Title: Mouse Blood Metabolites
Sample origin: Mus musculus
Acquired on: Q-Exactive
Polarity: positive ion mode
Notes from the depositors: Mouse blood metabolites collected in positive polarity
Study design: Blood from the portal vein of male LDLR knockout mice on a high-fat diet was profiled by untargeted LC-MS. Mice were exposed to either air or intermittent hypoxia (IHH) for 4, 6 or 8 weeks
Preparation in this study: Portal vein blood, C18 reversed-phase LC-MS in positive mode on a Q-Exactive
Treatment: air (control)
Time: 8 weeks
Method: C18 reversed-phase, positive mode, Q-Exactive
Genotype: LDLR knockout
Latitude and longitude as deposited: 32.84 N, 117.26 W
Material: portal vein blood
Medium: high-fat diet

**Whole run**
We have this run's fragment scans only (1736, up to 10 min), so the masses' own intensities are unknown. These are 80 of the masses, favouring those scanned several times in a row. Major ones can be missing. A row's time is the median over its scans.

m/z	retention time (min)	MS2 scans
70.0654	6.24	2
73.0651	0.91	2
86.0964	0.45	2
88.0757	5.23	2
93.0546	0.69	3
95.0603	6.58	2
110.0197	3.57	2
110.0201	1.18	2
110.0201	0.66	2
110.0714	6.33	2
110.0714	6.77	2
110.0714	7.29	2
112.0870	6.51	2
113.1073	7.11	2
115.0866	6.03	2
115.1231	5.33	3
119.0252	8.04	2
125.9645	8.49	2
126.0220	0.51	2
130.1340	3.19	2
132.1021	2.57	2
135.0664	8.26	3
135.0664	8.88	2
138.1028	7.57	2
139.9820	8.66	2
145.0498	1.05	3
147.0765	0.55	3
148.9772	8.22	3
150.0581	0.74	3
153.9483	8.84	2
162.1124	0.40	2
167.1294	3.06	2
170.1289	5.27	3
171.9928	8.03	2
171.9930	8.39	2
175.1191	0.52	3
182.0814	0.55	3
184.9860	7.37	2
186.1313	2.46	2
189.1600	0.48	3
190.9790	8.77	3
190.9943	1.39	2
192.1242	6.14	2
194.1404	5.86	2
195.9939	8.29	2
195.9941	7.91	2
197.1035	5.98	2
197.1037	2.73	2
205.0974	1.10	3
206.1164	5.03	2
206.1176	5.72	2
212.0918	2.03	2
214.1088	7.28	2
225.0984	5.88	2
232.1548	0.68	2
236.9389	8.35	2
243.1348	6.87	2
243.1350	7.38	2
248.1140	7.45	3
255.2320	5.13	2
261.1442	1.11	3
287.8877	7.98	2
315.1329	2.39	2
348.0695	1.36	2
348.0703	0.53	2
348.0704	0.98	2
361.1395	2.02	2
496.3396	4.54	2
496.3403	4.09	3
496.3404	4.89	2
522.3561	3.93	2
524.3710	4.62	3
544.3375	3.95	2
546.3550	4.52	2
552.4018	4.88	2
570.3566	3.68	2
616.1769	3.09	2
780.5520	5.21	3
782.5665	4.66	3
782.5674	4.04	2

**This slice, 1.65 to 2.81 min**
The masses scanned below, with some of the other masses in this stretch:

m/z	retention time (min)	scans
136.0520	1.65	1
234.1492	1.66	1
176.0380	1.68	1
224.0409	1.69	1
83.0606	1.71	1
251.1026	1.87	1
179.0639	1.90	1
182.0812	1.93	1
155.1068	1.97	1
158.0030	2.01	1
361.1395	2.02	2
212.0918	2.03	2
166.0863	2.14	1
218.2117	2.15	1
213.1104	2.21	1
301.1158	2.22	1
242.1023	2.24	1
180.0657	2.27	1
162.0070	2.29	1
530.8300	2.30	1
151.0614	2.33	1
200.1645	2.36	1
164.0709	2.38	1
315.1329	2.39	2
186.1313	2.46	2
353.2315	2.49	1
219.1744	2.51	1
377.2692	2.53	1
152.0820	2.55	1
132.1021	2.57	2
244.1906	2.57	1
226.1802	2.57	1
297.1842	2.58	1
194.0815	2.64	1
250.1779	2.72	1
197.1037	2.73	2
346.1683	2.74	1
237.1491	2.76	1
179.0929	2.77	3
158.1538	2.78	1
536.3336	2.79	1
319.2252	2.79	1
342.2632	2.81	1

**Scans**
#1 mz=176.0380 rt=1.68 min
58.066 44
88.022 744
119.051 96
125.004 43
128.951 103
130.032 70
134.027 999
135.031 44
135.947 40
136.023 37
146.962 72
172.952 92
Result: Assigned product ions: 134.027 C4H8NO2S+, 130.032 C5H8NOS+, 88.022 C3H6NS+, 58.066 C3H8N+. [M+H]+ of C6H9NO3S, probably CC(=O)N1CSCC1C(=O)O. Estimated probability 0.72.
Ranked candidates for C6H9NO3S [M+H]+: CC(=O)N1CSCC1C(=O)O, p=0.72 | other, p=0.28

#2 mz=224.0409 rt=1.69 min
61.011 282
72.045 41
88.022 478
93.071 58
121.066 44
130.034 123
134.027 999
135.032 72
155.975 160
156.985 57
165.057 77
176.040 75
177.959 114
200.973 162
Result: Assigned ions: 165.057 C6H13O3S+, 134.027 C4H8NO2S+, 93.071 C7H9+, 88.022 C3H6NS+, 72.045 C3H6NO+, 61.011 C2H5S+. Likely formula C7H13NO3S2 ([M+H]+, ion C7H14NO3S2+). Estimated probability 0.86. Likely class: Carboxylic acids and derivatives.
Ranked candidates for C7H13NO3S2 [M+H]+: 2-acetamido-3-(methylsulfanylmethylsulfanyl)propanoic acid, CSCSCC(NC(C)=O)C(=O)O, p=0.45 | other, p=0.55

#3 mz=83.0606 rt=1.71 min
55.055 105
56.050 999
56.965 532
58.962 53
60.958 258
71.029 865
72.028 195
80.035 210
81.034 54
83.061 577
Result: Precursor loses HCN to 56.050. Small ions: 56.050 C3H6N+, 55.055 C4H7+.

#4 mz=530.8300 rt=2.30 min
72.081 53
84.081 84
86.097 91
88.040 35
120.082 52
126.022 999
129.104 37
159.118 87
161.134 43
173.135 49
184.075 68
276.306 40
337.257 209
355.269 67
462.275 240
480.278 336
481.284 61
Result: Small ions: 159.118 C12H15+, 120.082 C8H10N+, 86.097 C5H12N+, 84.081 C5H10N+, 72.081 C4H10N+.

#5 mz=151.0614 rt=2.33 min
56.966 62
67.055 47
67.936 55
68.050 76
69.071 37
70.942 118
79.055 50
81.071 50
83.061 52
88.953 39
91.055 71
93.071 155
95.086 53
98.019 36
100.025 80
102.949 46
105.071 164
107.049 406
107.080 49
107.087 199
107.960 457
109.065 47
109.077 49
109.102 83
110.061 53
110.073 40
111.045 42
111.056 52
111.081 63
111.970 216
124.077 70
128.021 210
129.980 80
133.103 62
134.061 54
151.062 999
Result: Small ions: 83.061 C4H7N2+, 81.071 C6H9+, 68.050 C4H6N+.

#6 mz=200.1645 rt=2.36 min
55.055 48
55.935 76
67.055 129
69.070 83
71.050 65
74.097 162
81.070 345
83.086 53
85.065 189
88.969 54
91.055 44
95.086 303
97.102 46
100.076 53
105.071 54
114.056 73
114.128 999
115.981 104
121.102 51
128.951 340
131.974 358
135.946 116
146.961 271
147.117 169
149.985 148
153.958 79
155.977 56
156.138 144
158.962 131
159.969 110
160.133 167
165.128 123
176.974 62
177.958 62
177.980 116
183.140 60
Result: Fragments: 95.086 C7H11+, 81.070 C6H9+. Best ion formula, uncertain: C11H22NO2+. Estimated probability 0.88.

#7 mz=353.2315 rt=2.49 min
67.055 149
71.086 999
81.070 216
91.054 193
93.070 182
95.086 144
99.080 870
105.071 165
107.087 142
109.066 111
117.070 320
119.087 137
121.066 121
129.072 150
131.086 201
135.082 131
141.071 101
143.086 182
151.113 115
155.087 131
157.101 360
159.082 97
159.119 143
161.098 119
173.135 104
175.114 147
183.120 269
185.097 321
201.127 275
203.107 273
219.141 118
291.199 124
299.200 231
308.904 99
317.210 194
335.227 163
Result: Assigned ions: 157.101 C12H13+, 99.080 C6H11O+, 71.086 C5H11+. Likely formula C20H32O5 ([M+H]+, ion C20H33O5+). Estimated probability 0.82.

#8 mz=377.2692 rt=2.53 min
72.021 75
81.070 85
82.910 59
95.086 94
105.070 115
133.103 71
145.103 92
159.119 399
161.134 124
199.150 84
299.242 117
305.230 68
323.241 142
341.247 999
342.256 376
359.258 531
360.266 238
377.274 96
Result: Likely formula C23H36O4 ([M+H]+, ion C23H37O4+). Estimated probability 0.91. Likely class: Steroids and steroid derivatives.

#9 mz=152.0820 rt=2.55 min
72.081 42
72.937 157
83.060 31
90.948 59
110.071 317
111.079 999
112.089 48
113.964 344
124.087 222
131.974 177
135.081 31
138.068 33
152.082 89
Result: Fragment formulas: 124.087 C6H10N3+, 110.071 C5H8N3+. Likely formula C7H9N3O ([M+H]+, ion C7H10N3O+). Estimated probability 0.92.

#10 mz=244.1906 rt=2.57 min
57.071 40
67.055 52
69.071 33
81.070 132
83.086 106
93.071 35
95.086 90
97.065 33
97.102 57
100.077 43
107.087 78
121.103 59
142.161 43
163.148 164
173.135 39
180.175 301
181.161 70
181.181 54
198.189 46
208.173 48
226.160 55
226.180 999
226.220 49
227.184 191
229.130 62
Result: Peaks explained: 226.180 C13H24NO2+, 180.175 C12H22N+, 163.148 C12H19+, 95.086 C7H11+, 83.086 C6H11+, 81.070 C6H9+. Likely formula C13H25NO3 ([M+H]+, ion C13H26NO3+). Estimated probability 0.97.
Ranked candidates for C13H25NO3 [M+H]+: 13-amino-13-oxotridecanoic acid, NC(=O)CCCCCCCCCCCC(=O)O (in silico), p=0.21 | other, p=0.79

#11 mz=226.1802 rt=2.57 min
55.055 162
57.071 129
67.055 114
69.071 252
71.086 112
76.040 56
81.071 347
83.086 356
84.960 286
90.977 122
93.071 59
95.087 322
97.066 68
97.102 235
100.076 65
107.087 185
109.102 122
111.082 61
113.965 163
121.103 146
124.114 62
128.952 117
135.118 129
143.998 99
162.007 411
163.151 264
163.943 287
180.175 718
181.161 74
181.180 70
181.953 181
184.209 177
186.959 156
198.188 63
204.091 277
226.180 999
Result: Comes out with scan 10, and together they fit one molecule, C13H25NO3, as [M+H]+ there and [M+H-H2O]+ here. The ion is then C13H24NO2+.

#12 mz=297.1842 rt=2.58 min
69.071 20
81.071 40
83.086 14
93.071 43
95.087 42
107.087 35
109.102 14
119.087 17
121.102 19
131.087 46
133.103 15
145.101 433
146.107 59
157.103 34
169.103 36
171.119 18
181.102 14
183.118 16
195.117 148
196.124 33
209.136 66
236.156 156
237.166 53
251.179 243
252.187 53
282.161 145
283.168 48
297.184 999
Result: Assigned ions: 251.179 C19H23+, 145.101 C11H13+. The ion is C20H25O2+. Estimated probability 1.00. Likely class: Prenol lipids.

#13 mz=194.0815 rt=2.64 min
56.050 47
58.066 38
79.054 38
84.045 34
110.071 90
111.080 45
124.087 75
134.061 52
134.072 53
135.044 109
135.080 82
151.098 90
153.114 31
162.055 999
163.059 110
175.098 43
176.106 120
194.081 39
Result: Fragments: 162.055 C9H8NO2+, 135.080 C9H11O+, 135.044 C8H7O2+, 134.061 C8H8NO+, 111.080 C7H11O+, 56.050 C3H6N+. The ion is C10H12NO3+. Estimated probability 0.95.

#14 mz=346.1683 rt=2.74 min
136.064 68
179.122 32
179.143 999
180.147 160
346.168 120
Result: The ion is C16H28NO5S+. Estimated probability 0.92.

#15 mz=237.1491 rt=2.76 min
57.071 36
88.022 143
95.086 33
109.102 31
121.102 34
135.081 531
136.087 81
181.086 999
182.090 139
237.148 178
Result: Assigned ions: 181.086 C10H13O3+, 135.081 C9H11O+. The ion is C14H21O3+. Estimated probability 1.00.

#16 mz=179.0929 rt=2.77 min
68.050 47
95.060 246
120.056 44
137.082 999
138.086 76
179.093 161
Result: The ion is C8H11N4O+. Estimated probability 1.00.

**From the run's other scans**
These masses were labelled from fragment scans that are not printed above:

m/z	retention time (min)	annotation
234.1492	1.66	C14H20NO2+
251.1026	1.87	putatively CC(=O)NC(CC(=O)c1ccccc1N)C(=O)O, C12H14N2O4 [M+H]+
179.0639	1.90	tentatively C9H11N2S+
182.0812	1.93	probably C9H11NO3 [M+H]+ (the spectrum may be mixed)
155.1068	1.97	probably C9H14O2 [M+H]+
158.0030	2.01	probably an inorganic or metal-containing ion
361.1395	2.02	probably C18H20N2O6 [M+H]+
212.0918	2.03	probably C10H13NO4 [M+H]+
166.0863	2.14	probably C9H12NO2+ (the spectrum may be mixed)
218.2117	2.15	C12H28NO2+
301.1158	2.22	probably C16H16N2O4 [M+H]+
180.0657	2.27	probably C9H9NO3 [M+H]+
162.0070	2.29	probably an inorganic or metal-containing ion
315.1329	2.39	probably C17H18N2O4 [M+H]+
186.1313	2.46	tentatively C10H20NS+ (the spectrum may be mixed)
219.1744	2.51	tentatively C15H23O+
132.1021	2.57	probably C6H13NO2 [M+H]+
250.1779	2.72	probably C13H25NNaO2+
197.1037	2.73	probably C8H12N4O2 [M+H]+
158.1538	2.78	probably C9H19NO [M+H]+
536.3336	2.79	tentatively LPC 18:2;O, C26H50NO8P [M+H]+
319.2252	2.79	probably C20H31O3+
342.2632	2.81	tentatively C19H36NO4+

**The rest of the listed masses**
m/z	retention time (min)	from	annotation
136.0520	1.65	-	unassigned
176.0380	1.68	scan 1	likely CC(=O)N1CSCC1C(=O)O, C6H9NO3S [M+H]+
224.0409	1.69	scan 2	probably C7H13NO3S2 [M+H]+
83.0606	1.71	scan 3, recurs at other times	unassigned (perhaps background, or a peak's tail)
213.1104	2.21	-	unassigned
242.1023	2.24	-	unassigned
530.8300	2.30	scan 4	unassigned
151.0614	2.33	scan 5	unassigned
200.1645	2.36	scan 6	tentatively C11H22NO2+
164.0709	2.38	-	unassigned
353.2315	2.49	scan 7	probably C20H32O5 [M+H]+
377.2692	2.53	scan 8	probably C23H36O4 [M+H]+
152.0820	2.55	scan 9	probably C7H9N3O [M+H]+
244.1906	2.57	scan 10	probably C13H25NO3 [M+H]+
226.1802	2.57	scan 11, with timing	probably [M+H-H2O]+ of the molecule that gives 244.1906 (C13H25NO3)
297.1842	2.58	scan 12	C20H25O2+
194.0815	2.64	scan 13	C10H12NO3+
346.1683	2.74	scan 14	C16H28NO5S+
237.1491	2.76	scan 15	C14H21O3+
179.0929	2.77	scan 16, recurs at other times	C8H11N4O+ (perhaps background, or a peak's tail)

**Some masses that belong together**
- At 2.57 min, 2 masses probably come from one molecule, C13H25NO3: 244.1906 [M+H]+ and 226.1802 [M+H-H2O]+.